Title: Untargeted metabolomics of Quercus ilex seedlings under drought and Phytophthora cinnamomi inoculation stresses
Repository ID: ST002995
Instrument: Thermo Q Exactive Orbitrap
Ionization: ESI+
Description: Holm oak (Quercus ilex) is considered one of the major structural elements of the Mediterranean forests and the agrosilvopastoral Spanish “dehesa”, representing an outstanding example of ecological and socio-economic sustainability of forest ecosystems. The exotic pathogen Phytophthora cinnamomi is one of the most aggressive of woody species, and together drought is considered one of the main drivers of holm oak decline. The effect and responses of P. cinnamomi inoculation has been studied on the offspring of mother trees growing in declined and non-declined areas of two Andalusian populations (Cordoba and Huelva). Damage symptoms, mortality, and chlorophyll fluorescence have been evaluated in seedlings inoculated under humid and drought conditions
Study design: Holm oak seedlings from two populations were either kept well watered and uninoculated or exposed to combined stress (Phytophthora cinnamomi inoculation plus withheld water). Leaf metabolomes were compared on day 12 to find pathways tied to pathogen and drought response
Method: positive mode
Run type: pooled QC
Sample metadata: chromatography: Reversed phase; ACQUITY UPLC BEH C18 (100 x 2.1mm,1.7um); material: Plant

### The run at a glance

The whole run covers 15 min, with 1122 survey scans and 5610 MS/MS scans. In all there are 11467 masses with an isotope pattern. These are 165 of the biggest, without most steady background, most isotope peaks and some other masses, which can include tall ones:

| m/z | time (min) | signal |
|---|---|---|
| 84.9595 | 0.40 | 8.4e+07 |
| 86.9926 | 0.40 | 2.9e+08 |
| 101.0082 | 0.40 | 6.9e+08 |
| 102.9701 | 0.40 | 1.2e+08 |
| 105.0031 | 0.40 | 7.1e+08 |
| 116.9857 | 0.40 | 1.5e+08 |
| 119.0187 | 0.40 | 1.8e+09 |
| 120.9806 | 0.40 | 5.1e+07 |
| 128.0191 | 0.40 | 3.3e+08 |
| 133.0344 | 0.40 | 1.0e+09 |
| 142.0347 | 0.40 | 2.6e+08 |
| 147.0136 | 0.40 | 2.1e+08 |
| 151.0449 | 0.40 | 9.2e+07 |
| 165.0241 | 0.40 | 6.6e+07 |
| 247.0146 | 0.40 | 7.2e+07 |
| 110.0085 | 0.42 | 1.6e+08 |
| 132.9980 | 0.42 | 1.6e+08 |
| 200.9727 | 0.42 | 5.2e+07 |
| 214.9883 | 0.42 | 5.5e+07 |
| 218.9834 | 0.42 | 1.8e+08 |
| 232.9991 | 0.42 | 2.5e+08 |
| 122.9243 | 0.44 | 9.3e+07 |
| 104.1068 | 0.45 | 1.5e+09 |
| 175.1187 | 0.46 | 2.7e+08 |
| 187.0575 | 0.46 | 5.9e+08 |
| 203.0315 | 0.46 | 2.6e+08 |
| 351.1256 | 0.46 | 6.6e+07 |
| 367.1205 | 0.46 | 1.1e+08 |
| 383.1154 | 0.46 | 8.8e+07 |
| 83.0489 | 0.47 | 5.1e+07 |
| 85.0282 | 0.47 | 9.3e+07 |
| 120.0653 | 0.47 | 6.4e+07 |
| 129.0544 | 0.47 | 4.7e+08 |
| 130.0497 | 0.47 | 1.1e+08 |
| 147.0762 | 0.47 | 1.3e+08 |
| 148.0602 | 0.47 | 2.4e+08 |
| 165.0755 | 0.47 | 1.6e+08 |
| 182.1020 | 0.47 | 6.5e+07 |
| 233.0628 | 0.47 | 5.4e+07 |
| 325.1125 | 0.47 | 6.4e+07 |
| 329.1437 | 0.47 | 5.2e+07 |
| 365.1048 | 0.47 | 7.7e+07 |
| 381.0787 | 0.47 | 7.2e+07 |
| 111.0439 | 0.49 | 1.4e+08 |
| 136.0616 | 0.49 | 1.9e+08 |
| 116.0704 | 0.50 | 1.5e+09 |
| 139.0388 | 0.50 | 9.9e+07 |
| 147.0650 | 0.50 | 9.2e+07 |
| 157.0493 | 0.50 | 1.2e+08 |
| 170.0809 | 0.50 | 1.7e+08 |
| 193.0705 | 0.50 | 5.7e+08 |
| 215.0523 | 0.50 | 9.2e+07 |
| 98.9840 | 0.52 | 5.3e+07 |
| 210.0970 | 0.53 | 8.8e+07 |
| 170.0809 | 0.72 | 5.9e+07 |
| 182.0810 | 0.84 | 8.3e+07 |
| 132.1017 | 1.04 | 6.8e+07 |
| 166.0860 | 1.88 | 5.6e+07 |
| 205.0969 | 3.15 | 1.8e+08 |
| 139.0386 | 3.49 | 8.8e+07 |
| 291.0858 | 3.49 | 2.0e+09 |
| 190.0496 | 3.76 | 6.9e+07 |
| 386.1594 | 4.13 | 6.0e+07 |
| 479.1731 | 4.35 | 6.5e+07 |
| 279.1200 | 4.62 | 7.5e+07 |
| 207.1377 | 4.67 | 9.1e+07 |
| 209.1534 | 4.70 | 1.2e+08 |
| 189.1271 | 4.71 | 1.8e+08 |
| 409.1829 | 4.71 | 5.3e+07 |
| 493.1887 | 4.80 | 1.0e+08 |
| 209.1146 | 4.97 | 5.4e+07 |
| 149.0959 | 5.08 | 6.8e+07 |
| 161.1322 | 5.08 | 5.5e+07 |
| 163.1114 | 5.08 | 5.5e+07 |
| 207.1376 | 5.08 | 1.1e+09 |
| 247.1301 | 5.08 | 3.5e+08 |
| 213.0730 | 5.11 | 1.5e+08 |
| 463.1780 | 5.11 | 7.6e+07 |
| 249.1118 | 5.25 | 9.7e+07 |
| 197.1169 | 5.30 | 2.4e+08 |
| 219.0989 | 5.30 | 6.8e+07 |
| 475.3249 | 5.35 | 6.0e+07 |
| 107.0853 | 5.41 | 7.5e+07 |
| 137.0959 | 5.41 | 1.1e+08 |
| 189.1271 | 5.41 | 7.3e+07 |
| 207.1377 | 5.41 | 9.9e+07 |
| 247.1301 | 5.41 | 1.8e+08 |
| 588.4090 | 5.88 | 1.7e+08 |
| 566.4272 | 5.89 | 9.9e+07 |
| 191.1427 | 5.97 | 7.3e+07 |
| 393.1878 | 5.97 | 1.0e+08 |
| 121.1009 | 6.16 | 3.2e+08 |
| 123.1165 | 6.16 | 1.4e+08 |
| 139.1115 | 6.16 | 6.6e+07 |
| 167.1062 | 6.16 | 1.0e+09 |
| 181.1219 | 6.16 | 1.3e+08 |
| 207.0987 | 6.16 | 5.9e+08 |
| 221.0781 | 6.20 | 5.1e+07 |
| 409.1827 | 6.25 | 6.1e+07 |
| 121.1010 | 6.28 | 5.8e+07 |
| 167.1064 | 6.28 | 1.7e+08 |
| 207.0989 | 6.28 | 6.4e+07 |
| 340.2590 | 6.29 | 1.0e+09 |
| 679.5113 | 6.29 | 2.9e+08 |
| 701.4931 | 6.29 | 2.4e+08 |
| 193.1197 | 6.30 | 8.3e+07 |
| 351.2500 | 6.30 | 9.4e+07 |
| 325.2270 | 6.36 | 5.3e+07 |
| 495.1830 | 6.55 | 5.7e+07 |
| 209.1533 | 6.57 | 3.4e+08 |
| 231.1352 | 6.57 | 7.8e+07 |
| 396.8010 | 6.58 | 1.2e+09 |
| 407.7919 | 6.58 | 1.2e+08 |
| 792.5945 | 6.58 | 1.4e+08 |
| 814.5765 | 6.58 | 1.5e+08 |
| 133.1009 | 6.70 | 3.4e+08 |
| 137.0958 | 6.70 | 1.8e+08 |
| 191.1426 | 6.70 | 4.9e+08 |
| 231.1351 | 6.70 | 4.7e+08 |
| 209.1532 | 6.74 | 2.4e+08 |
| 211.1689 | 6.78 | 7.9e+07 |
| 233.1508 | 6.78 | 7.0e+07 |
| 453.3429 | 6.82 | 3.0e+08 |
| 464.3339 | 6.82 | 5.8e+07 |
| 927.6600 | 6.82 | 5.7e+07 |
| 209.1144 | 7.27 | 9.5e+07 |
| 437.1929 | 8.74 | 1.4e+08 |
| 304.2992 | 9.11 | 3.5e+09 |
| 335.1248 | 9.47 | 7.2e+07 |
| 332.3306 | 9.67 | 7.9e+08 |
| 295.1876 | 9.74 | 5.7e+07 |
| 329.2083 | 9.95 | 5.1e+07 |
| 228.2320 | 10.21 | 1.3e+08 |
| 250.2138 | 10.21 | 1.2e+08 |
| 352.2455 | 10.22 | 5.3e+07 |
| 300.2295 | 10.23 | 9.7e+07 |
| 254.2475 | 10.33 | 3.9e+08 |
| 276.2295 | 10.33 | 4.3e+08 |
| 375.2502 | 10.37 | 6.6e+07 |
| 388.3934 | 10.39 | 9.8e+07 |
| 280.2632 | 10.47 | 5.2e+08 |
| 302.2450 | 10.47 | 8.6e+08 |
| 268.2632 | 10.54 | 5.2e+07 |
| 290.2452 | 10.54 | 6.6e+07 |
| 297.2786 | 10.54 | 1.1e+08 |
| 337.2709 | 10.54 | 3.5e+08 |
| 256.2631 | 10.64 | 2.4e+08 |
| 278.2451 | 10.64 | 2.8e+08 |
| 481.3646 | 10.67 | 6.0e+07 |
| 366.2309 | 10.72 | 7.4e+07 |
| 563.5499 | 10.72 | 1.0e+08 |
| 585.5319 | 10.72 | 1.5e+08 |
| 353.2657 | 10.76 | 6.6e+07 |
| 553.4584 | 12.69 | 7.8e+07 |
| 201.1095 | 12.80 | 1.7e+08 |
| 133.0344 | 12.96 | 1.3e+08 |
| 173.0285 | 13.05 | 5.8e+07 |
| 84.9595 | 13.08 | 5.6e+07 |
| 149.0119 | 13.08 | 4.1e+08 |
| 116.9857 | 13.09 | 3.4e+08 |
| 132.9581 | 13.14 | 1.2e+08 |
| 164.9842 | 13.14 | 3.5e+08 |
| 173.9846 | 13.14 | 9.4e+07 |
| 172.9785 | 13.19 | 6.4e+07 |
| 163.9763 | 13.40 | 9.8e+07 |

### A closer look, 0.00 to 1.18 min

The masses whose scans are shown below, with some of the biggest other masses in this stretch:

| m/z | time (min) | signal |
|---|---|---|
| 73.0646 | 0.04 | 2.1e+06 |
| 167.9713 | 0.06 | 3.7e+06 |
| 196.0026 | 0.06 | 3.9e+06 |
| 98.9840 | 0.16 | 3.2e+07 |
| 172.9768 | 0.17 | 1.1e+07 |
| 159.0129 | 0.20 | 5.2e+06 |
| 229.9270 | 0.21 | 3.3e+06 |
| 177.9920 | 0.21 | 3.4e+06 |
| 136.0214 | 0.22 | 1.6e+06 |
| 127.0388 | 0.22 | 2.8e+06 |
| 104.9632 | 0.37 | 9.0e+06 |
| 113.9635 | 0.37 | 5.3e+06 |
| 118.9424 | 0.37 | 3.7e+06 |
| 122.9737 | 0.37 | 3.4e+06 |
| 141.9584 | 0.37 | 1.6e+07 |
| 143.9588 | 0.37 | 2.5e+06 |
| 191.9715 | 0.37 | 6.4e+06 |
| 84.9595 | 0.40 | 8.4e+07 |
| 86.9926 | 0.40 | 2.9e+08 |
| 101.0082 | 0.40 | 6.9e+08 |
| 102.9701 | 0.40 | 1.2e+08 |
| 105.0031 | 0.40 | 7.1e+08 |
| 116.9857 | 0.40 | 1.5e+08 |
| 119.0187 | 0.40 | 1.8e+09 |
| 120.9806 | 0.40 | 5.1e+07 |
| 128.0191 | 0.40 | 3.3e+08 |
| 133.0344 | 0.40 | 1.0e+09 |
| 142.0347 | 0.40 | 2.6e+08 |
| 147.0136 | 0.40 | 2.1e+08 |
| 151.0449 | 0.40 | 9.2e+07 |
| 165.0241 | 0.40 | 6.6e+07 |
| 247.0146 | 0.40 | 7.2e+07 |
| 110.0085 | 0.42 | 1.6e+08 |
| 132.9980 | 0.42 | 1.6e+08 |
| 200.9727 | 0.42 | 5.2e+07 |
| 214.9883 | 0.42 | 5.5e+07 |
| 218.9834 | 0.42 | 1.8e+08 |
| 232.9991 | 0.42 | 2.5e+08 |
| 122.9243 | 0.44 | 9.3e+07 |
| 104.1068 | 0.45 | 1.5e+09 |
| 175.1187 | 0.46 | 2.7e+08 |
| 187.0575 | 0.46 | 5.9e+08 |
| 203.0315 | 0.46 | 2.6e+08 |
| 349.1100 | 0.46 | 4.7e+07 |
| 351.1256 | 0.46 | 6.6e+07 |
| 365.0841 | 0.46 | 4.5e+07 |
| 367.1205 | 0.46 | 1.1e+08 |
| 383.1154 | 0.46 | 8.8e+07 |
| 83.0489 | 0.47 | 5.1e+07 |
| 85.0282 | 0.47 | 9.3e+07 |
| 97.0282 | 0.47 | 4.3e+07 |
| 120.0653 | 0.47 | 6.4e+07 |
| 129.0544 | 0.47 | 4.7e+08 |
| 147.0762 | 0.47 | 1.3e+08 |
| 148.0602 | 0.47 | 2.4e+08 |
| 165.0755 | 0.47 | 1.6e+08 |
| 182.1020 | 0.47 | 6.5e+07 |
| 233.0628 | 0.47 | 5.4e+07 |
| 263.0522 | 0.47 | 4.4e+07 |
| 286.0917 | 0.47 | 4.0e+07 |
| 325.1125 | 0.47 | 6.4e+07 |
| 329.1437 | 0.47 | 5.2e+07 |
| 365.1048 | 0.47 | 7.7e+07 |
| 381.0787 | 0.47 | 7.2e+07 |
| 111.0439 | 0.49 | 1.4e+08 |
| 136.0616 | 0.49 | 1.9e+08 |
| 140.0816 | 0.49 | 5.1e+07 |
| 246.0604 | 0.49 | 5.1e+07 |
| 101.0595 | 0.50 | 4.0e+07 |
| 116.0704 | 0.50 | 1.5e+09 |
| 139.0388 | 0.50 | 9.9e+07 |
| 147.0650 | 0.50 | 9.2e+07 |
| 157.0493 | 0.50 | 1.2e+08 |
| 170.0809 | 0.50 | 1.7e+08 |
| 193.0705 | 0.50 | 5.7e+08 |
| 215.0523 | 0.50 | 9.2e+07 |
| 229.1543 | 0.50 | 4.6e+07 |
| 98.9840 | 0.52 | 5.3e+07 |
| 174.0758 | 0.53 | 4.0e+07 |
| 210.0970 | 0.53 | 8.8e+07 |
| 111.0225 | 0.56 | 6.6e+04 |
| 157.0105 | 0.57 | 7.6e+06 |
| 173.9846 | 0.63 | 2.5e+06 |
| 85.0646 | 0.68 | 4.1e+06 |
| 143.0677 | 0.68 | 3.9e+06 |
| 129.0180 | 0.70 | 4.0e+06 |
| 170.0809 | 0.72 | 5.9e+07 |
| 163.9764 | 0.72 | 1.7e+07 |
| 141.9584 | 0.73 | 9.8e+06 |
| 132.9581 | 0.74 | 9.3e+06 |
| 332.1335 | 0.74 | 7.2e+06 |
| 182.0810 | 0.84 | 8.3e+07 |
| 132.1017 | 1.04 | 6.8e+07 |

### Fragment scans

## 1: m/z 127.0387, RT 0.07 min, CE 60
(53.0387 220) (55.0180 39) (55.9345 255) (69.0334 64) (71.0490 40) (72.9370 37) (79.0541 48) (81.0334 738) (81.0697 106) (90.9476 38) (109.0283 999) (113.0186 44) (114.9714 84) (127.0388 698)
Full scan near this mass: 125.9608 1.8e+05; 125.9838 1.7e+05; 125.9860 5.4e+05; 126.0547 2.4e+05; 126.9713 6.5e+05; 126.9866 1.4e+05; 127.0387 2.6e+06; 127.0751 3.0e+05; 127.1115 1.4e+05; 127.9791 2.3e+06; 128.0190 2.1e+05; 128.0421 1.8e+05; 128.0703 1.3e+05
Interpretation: Ion formula C6H7O3+; adduct and structure open.
Annotated peaks: 53.0387 = C4H5+ (C2H2O3 lost); 69.0334 = C4H5O+ (C2H2O2 lost); 81.0334 = C5H5O+ (CH2O2 lost); 109.0283 = C6H5O2+ (H2O lost); 127.0388 = C6H7O3+ (precursor)

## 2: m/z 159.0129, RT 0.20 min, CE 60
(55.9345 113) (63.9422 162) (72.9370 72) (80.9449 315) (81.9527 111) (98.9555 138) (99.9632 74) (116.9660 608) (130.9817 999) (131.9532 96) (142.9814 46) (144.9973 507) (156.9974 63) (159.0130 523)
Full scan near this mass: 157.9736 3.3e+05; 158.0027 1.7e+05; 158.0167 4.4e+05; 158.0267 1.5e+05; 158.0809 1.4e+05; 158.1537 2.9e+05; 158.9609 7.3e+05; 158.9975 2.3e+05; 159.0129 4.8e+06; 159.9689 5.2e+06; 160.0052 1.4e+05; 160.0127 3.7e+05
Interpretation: Likely inorganic or metal-containing ion.

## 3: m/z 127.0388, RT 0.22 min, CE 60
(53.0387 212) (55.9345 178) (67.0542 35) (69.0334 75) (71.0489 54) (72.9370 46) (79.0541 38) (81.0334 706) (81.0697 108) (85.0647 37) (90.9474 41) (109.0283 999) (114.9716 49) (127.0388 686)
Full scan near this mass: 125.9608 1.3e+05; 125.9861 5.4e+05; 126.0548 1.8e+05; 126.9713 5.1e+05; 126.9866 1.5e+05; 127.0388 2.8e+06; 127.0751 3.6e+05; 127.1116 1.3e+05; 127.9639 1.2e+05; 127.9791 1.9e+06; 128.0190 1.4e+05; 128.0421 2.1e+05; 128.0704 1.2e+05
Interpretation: Ion formula C6H7O3+; adduct and structure open.
Annotated peaks: 53.0387 = C4H5+ (C2H2O3 lost); 69.0334 = C4H5O+ (C2H2O2 lost); 71.0489 = C4H7O+ (C2O2 lost); 81.0334 = C5H5O+ (CH2O2 lost); 109.0283 = C6H5O2+ (H2O lost); 127.0388 = C6H7O3+ (precursor)

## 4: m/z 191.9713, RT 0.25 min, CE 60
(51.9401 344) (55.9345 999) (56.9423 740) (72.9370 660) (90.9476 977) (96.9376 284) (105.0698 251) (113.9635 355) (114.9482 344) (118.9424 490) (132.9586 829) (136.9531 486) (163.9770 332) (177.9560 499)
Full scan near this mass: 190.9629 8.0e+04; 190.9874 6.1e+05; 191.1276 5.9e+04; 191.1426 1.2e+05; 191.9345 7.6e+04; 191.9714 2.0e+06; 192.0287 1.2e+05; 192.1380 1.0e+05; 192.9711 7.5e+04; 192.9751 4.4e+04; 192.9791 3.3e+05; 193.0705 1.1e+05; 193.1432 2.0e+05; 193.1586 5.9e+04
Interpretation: Likely inorganic or metal-containing ion.

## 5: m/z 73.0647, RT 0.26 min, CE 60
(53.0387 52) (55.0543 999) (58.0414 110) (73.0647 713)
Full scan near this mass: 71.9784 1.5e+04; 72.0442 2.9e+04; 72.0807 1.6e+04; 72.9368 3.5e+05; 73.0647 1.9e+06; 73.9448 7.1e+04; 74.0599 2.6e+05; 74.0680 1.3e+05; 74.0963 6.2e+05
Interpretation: Ion C4H9O+, likely [M+H]+ of C4H8O; structure open. Likely class: Organooxygen compounds.
Chance of each structure for C4H8O [M+H]+: Butanone, CCC(C)=O 30%; 2-methylpropanal, CC(C)C=O 11%; none of these 59%
Annotated peaks: 55.0543 = C4H7+ (H2O lost); 73.0647 = C4H9O+ (precursor)

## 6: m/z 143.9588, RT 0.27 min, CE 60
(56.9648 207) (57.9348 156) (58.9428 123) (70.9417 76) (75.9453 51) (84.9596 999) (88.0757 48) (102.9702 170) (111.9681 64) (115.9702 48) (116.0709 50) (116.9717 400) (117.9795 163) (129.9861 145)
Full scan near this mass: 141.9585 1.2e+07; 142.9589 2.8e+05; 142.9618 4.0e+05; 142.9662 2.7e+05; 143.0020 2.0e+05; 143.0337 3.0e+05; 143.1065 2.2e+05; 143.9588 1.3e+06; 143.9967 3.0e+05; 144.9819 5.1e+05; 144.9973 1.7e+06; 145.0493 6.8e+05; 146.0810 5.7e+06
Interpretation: Likely inorganic or metal-containing ion.

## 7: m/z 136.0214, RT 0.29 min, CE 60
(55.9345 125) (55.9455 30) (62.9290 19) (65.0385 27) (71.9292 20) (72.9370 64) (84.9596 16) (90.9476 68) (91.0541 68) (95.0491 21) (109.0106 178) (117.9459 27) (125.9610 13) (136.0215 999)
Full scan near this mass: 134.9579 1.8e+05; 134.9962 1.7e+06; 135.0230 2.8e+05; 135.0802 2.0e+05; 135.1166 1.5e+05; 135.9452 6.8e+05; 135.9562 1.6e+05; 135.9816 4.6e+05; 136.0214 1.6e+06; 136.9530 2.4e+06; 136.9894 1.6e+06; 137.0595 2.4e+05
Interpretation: Ion formula C7H6NS+; adduct and structure open. The spectrum may be mixed.

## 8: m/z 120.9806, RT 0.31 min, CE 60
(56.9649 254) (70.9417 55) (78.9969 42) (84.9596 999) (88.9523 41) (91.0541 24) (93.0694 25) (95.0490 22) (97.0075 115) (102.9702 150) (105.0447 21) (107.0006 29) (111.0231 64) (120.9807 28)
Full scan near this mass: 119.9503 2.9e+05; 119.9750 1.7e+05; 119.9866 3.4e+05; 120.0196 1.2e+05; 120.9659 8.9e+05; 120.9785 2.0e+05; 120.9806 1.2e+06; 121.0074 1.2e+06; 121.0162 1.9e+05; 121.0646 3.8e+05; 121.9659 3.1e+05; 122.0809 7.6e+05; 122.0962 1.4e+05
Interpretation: Probably not a sample metabolite as such: calcium adduct ion, CaCH5O4+. The spectrum may be mixed.

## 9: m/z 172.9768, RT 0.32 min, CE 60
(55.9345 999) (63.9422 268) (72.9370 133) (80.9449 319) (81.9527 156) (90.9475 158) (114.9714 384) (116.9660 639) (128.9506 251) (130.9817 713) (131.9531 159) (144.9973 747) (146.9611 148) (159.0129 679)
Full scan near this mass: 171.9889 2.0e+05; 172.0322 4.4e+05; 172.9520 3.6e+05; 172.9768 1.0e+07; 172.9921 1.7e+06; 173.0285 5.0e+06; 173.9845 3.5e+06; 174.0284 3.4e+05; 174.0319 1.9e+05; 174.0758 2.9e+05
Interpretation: Likely inorganic or metal-containing ion.

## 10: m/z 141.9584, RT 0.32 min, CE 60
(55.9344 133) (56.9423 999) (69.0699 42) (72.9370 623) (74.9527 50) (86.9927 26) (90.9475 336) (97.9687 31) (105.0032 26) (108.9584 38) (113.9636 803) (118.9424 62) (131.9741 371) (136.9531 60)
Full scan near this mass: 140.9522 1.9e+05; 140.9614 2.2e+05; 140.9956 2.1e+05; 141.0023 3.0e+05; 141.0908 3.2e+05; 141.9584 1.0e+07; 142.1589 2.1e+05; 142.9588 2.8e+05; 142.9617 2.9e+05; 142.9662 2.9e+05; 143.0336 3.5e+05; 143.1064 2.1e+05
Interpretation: Likely inorganic or metal-containing ion.

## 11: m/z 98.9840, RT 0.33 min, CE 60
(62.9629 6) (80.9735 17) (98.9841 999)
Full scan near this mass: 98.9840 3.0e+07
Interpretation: Likely inorganic or metal-containing ion. This scan alone may not settle the call.

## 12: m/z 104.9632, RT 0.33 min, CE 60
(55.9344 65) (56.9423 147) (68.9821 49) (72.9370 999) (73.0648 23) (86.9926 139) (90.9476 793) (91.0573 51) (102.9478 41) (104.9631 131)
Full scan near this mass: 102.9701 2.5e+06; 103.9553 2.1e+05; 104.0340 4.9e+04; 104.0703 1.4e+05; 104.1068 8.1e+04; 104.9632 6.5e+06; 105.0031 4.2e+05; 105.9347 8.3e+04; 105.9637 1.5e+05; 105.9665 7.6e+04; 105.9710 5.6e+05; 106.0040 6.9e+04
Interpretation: Likely inorganic or metal-containing ion.

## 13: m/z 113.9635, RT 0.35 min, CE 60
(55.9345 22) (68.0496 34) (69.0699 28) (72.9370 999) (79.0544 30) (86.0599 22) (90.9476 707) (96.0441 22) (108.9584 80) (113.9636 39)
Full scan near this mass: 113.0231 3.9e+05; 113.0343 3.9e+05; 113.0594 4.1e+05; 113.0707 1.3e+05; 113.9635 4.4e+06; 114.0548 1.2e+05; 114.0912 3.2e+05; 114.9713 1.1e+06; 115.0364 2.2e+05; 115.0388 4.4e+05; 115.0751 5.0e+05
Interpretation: Probably not a sample metabolite as such: iron adduct ion, FeC2H4NO+.

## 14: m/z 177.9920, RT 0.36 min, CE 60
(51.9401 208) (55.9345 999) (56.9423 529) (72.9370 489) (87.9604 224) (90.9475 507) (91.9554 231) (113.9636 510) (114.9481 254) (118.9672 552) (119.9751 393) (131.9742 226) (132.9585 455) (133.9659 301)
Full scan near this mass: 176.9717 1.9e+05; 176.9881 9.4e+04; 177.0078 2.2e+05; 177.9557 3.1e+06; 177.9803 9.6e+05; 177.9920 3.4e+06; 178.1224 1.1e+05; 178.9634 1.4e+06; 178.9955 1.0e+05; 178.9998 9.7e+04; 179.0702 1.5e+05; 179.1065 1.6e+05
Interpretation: Likely inorganic or metal-containing ion. The spectrum may be mixed.

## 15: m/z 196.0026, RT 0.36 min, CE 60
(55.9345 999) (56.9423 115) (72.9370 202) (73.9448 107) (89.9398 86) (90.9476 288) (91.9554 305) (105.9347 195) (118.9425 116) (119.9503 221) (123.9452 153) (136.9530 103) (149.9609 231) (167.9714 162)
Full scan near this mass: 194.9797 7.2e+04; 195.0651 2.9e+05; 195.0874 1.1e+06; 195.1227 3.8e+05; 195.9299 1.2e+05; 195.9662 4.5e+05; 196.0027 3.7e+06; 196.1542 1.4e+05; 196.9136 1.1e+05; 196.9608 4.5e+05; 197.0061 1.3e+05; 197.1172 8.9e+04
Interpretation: Likely inorganic or metal-containing ion.

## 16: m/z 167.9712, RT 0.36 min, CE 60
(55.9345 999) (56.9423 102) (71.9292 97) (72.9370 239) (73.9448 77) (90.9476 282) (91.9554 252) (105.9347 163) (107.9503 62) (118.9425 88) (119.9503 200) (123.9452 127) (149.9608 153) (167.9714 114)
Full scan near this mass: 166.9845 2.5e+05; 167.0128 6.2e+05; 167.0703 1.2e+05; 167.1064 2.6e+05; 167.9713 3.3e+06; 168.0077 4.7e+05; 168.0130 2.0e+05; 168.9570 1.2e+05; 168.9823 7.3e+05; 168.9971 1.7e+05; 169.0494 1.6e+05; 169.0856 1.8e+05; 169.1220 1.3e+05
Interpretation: Likely inorganic or metal-containing ion.

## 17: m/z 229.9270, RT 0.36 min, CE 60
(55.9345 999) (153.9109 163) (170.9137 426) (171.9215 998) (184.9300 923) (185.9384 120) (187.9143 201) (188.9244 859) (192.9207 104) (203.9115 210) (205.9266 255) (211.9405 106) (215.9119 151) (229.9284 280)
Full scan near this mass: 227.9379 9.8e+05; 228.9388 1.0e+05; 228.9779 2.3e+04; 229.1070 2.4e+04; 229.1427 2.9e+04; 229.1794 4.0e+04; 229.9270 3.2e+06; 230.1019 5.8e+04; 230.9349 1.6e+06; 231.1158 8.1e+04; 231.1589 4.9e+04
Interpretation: Likely inorganic or metal-containing ion.

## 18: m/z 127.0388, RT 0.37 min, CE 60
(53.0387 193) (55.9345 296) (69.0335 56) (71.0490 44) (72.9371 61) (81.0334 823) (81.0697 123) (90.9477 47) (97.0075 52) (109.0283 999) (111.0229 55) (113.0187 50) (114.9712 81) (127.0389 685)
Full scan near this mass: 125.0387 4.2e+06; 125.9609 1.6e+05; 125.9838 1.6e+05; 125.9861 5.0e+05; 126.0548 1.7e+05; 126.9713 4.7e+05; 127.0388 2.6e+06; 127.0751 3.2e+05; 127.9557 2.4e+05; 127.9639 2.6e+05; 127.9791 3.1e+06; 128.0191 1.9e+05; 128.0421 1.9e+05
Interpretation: Ion formula C6H7O3+; adduct and structure open.
Annotated peaks: 53.0387 = C4H5+ (C2H2O3 lost); 69.0335 = C4H5O+ (C2H2O2 lost); 71.0490 = C4H7O+ (C2O2 lost); 81.0334 = C5H5O+ (CH2O2 lost); 109.0283 = C6H5O2+ (H2O lost); 127.0389 = C6H7O3+ (precursor)

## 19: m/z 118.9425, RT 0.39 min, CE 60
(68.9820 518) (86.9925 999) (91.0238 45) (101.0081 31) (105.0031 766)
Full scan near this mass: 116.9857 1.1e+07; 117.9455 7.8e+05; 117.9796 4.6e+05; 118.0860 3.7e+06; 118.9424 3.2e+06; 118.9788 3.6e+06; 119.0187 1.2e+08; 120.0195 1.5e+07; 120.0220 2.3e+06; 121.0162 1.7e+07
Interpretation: Probably not a sample metabolite as such: iron adduct ion, FeCH3O3+. This scan alone may not settle the call. The spectrum may be mixed.

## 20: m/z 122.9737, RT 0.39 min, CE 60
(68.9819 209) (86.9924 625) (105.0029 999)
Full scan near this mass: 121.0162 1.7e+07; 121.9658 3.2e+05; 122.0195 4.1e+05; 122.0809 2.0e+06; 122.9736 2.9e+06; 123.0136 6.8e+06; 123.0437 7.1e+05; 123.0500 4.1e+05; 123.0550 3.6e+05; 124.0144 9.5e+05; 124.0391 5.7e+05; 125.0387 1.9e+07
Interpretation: Likely inorganic or metal-containing ion. This scan alone may not settle the call. The spectrum may be mixed.

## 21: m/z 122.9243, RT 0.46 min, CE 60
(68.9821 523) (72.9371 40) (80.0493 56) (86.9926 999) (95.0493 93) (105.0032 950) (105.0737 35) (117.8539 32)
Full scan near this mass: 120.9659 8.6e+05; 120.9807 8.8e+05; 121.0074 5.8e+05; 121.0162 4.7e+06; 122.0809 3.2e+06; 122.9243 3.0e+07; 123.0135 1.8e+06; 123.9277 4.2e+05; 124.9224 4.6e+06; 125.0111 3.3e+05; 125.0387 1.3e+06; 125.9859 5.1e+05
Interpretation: Formula: undetermined. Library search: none.

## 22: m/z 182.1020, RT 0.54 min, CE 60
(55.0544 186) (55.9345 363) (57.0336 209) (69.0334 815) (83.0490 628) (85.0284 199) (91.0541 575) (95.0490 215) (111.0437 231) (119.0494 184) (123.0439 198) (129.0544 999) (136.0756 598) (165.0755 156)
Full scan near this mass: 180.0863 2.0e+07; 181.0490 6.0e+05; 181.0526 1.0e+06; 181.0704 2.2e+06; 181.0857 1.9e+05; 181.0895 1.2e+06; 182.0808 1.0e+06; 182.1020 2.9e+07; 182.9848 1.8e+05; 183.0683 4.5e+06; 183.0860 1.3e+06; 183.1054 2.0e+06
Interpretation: Ion C6H16NO5+, likely [M+NH4]+ of C6H12O5; structure open.
Chance of each structure for C6H12O5 [M+NH4]+: Desoxy-inosit, OC1CC(O)C(O)C(O)C1O 8%; Arabino-2-deoxyhexose, OCC1OC(O)CC(O)C1O 5%; none of these 87%
Annotated peaks: 55.0544 = C4H7+; 57.0336 = C3H5O+; 69.0334 = C4H5O+; 83.0490 = C5H7O+; 85.0284 = C4H5O2+; 111.0437 = C6H7O2+; 129.0544 = C6H9O3+ (2 H2O + NH3 lost); 165.0755 = C6H13O5+ (NH3 lost)

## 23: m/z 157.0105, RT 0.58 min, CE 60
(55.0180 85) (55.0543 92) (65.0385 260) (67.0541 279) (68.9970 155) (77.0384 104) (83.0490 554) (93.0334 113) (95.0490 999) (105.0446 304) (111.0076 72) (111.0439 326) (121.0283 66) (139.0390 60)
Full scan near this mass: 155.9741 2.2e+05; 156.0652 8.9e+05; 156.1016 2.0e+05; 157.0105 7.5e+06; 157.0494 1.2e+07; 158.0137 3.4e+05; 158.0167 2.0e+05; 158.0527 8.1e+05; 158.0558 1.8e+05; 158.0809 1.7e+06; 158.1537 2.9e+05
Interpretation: Fragments with one fitting formula: 55.0180 C3H3O+. Formula: undetermined. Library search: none. The spectrum may be mixed.

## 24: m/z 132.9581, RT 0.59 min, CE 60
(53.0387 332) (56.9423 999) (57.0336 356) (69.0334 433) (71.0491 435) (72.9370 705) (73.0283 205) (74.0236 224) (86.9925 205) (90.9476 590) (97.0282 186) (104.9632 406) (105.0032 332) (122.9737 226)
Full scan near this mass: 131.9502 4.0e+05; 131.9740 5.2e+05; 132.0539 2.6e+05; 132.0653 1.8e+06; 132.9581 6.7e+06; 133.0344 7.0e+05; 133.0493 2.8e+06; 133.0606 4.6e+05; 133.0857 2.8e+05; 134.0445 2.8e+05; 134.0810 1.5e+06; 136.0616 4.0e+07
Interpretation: Probably not a sample metabolite as such: iron adduct ion, FeC2H5O3+.

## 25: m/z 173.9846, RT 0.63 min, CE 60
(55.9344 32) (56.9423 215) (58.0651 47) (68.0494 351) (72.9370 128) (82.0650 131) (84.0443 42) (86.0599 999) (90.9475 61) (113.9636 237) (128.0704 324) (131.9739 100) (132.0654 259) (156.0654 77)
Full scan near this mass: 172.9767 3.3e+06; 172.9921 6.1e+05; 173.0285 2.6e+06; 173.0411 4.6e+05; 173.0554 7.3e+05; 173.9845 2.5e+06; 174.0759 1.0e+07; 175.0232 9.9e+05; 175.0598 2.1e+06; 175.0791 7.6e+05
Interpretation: Formula: undetermined. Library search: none. The spectrum may be mixed.

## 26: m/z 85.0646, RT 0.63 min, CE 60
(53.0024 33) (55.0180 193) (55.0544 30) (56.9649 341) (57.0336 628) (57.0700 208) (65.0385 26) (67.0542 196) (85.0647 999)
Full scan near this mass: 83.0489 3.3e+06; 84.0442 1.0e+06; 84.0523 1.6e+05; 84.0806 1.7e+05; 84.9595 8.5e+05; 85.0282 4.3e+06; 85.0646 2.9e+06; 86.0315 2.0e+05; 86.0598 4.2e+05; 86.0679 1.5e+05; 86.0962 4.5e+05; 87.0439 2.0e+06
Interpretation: Ion C5H9O+, likely [M+H]+ of C5H8O; structure open. The spectrum may be mixed.
Chance of each structure: Cyclopentanone, O=C1CCCC1 as [M+H]+ 5%; 4-pentenal, C=CCCC=O as [M+H]+ 5%; 3-Hydroxy-2-pentanone, CCC(O)C(C)=O as [M+H-H2O]+ 5%; none of these 85%
Annotated peaks: 55.0180 = C3H3O+ (C2H6 lost); 55.0544 = C4H7+ (CH2O lost); 57.0336 = C3H5O+ (C2H4 lost); 57.0700 = C4H9+ (CO lost); 67.0542 = C5H7+ (H2O lost); 85.0647 = C5H9O+ (precursor)

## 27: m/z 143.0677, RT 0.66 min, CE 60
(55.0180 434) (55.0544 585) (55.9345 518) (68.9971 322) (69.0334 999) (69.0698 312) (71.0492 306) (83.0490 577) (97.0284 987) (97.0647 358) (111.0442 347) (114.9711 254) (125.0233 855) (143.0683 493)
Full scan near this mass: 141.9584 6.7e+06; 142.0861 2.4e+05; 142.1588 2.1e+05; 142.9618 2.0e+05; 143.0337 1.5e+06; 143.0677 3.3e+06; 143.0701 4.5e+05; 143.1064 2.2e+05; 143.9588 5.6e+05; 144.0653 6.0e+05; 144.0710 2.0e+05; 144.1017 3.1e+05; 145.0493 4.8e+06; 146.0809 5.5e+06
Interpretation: Fragments with one fitting formula: 97.0284 C5H5O2+, 71.0492 C4H7O+, 69.0334 C4H5O+. Formula: undetermined. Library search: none.

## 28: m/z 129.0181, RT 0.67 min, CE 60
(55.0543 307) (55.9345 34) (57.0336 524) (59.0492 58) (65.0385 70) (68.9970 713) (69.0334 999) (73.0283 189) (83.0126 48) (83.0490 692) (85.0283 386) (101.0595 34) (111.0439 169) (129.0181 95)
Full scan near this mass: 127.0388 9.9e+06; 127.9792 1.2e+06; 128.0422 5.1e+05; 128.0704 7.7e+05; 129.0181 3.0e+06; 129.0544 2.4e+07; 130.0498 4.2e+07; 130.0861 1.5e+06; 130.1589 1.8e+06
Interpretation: Ion C5H5O4+, likely [M+H]+ of C5H4O4; structure open. The spectrum may be mixed.
Chance of each structure for C5H4O4 [M+H]+: O=c1cc(O)occ1O (in silico) 17%; 4,6-dihydroxypyran-2-one, O=c1cc(O)cc(O)o1 5%; 3,5-dihydroxypyran-2-one, O=c1occ(O)cc1O 5%; none of these 73%
Annotated peaks: 57.0336 = C3H5O+ (C2O3 lost); 68.9970 = C3HO2+ (C2H4O2 lost); 73.0283 = C3H5O2+ (C2O2 lost); 83.0126 = C4H3O2+ (CH2O2 lost); 85.0283 = C4H5O2+ (CO2 lost); 129.0181 = C5H5O4+ (precursor)

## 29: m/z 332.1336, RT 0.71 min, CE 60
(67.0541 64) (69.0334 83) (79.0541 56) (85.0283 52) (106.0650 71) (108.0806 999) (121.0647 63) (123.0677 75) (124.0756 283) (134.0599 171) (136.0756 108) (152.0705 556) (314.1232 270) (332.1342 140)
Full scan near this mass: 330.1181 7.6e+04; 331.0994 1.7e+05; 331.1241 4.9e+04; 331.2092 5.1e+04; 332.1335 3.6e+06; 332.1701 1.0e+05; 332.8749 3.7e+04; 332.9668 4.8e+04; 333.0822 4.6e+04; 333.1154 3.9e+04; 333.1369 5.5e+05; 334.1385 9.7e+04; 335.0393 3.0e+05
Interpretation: [M+H]+ of C14H21NO8; a weak lead is Pyridoxine + O-Hex, Cc1ncc(COC2OC(CO)C(O)C(O)C2O)c(CO)c1O or something close to it. Likely class: Pyridines and derivatives.
Chance of each structure for C14H21NO8 [M+H]+: Pyridoxine + O-Hex, Cc1ncc(COC2OC(CO)C(O)C(O)C2O)c(CO)c1O 24%; Cc1ncc(COCC2OC(O)C(O)C(O)C2O)c(CO)c1O 6%; Cc1ncc(COC2(CO)OC(CO)C(O)C2O)c(CO)c1O 4%; none of these 66%
Annotated peaks: 67.0541 = C5H7+; 69.0334 = C4H5O+; 79.0541 = C6H7+; 85.0283 = C4H5O2+; 106.0650 = C7H8N+; 108.0806 = C7H10N+; 121.0647 = C8H9O+; 124.0756 = C7H10NO+; 134.0599 = C8H8NO+ (C6H14O7 lost); 136.0756 = C8H10NO+ (C6H12O7 lost); 152.0705 = C8H10NO2+ (C6H12O6 lost); 314.1232 = C14H20NO7+ (H2O lost); 332.1342 = C14H22NO8+ (precursor)

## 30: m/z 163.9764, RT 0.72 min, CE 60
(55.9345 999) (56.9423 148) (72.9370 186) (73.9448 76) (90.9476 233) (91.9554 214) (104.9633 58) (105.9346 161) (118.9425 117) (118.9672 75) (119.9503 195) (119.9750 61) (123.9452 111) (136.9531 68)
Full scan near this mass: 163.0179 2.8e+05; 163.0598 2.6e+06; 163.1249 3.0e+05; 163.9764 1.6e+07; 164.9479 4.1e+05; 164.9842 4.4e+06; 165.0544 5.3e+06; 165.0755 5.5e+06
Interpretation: Likely inorganic or metal-containing ion.

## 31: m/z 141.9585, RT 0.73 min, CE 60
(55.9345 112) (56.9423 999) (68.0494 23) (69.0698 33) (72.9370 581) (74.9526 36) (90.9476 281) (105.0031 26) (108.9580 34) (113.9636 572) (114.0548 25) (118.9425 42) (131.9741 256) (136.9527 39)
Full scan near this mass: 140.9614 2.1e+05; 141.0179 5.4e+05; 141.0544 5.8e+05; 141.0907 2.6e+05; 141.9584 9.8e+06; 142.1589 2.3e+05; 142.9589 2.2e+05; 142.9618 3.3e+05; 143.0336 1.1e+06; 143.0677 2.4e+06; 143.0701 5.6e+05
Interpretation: Likely inorganic or metal-containing ion.

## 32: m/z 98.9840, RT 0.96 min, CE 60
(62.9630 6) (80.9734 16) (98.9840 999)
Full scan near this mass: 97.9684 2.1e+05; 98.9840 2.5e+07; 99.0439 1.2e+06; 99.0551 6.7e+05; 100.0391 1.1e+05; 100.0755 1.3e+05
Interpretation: Likely inorganic or metal-containing ion. This scan alone may not settle the call.

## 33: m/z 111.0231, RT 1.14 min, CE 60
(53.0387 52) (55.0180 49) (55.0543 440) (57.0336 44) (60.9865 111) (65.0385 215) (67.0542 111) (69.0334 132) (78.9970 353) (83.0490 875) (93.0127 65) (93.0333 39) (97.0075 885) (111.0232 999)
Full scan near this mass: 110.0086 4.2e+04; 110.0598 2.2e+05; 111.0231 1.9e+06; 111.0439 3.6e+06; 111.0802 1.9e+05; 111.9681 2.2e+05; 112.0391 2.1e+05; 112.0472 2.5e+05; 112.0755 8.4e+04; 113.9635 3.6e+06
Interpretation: Precursor loses CH4O to 78.9970. Formula: undetermined. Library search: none. The spectrum may be mixed.

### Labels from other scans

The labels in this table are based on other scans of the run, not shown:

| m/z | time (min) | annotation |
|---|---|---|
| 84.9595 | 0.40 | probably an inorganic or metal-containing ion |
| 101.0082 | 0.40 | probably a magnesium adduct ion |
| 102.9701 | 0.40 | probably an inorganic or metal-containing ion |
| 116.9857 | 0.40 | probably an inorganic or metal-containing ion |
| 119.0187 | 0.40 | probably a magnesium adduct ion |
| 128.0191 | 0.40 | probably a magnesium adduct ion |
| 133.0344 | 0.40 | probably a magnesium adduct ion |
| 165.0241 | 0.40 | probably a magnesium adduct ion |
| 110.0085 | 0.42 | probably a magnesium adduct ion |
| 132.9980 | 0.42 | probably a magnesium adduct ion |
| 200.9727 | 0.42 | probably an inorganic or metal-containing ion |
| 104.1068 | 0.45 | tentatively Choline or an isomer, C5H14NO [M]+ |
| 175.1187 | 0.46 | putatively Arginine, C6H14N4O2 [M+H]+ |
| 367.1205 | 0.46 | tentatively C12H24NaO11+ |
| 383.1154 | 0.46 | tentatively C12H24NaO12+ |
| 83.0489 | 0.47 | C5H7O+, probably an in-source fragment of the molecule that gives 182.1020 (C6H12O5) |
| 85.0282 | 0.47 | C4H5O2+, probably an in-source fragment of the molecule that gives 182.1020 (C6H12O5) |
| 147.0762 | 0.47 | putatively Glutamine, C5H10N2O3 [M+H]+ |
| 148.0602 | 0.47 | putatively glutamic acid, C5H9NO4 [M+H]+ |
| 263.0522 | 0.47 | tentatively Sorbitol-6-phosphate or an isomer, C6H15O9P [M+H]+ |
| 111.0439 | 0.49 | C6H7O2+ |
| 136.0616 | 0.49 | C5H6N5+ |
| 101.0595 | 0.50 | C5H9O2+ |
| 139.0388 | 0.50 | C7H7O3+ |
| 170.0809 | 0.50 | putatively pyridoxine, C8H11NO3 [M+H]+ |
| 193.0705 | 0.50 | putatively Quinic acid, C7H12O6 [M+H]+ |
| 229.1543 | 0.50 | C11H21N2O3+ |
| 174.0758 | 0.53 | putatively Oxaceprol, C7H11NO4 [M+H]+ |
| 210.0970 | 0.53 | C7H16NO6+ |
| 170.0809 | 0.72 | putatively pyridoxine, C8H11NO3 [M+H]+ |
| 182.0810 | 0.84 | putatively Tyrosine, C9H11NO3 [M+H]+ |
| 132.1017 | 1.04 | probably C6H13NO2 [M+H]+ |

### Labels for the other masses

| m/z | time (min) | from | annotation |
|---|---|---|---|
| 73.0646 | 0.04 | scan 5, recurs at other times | probably C4H8O [M+H]+ (perhaps background, or a peak's tail) |
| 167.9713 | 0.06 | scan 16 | probably an inorganic or metal-containing ion |
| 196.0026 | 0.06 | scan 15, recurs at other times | probably an inorganic or metal-containing ion (perhaps background, or a peak's tail) |
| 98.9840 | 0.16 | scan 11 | probably an inorganic or metal-containing ion |
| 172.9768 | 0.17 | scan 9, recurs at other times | probably an inorganic or metal-containing ion (perhaps background, or a peak's tail) |
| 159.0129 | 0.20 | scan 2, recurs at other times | probably an inorganic or metal-containing ion (perhaps background, or a peak's tail) |
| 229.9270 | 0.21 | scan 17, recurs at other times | probably an inorganic or metal-containing ion (perhaps background, or a peak's tail) |
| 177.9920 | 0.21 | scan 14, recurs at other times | probably an inorganic or metal-containing ion (perhaps background, or a peak's tail) |
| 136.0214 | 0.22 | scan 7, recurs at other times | probably C7H6NS+ (the spectrum may be mixed) (perhaps background, or a peak's tail) |
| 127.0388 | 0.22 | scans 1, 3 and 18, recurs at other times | C6H7O3+ (perhaps background, or a peak's tail) |
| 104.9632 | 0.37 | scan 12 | probably an inorganic or metal-containing ion |
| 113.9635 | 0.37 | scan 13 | probably an iron adduct ion |
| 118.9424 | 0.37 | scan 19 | probably an iron adduct ion |
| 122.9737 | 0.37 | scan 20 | probably an inorganic or metal-containing ion |
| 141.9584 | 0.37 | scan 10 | probably an inorganic or metal-containing ion |
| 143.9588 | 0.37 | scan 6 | probably an inorganic or metal-containing ion |
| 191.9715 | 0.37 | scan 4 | probably an inorganic or metal-containing ion |
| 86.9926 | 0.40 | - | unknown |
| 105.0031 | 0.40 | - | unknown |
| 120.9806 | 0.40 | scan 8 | probably a calcium adduct ion |
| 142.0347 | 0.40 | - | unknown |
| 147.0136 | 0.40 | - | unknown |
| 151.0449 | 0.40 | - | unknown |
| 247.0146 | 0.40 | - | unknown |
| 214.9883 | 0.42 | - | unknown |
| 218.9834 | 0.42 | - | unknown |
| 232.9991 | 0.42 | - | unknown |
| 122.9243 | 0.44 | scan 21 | unknown |
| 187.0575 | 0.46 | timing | probably [M+Na]+ of the molecule that gives 182.1020 (C6H12O5) |
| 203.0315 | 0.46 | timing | probably [M+K]+ of the molecule that gives 182.1020 (C6H12O5) |
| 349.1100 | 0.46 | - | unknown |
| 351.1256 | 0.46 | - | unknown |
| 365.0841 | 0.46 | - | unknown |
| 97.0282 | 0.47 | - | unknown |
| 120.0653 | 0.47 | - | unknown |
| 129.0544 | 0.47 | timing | probably [M+H-2H2O]+ of the molecule that gives 182.1020 (C6H12O5) |
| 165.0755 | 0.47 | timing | probably [M+H]+ of the molecule that gives 182.1020 (C6H12O5) |
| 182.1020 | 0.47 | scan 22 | probably C6H12O5 [M+NH4]+ |
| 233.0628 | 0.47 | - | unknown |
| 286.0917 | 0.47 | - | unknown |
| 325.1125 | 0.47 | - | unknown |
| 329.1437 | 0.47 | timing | probably [2M+H]+ of the molecule that gives 182.1020 (C6H12O5) |
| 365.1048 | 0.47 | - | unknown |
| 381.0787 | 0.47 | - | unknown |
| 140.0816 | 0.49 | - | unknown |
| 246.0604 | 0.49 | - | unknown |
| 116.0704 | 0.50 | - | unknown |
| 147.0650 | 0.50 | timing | probably [M+H-H2O]+ of the molecule that gives 182.1020 (C6H12O5) |
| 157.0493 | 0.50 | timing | probably [M+H-2H2O]+ of the molecule that gives 193.0705 (putatively Quinic acid) |
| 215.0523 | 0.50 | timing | probably [M+Na]+ of the molecule that gives 193.0705 (putatively Quinic acid) |
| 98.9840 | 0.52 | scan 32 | probably an inorganic or metal-containing ion |
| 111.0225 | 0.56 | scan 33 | unknown |
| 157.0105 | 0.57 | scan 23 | unknown |
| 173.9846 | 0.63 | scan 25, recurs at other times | unknown (perhaps background, or a peak's tail) |
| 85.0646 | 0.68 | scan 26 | probably C5H8O [M+H]+ (the spectrum may be mixed) |
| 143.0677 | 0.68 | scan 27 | unknown |
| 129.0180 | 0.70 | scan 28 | probably C5H4O4 [M+H]+ (the spectrum may be mixed) |
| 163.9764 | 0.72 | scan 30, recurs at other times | probably an inorganic or metal-containing ion (perhaps background, or a peak's tail) |
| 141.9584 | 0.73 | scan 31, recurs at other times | probably an inorganic or metal-containing ion (perhaps background, or a peak's tail) |
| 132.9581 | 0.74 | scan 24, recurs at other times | probably an iron adduct ion (perhaps background, or a peak's tail) |
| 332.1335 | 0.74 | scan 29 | tentatively Pyridoxine + O-Hex or an isomer, C14H21NO8 [M+H]+ |

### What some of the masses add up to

- At 0.47 min, 9 masses probably come from one molecule, C6H12O5: 182.1020 [M+NH4]+, 165.0755 [M+H]+, 187.0575 [M+Na]+, 203.0315 [M+K]+, 147.0650 [M+H-H2O]+, 129.0544 [M+H-2H2O]+, 329.1437 [2M+H]+, 83.0489 fragment and 85.0282 fragment.
- At 0.50 min, 3 masses probably come from one molecule, putatively Quinic acid (C7H12O6): 193.0705 [M+H]+, 215.0523 [M+Na]+ and 157.0493 [M+H-2H2O]+.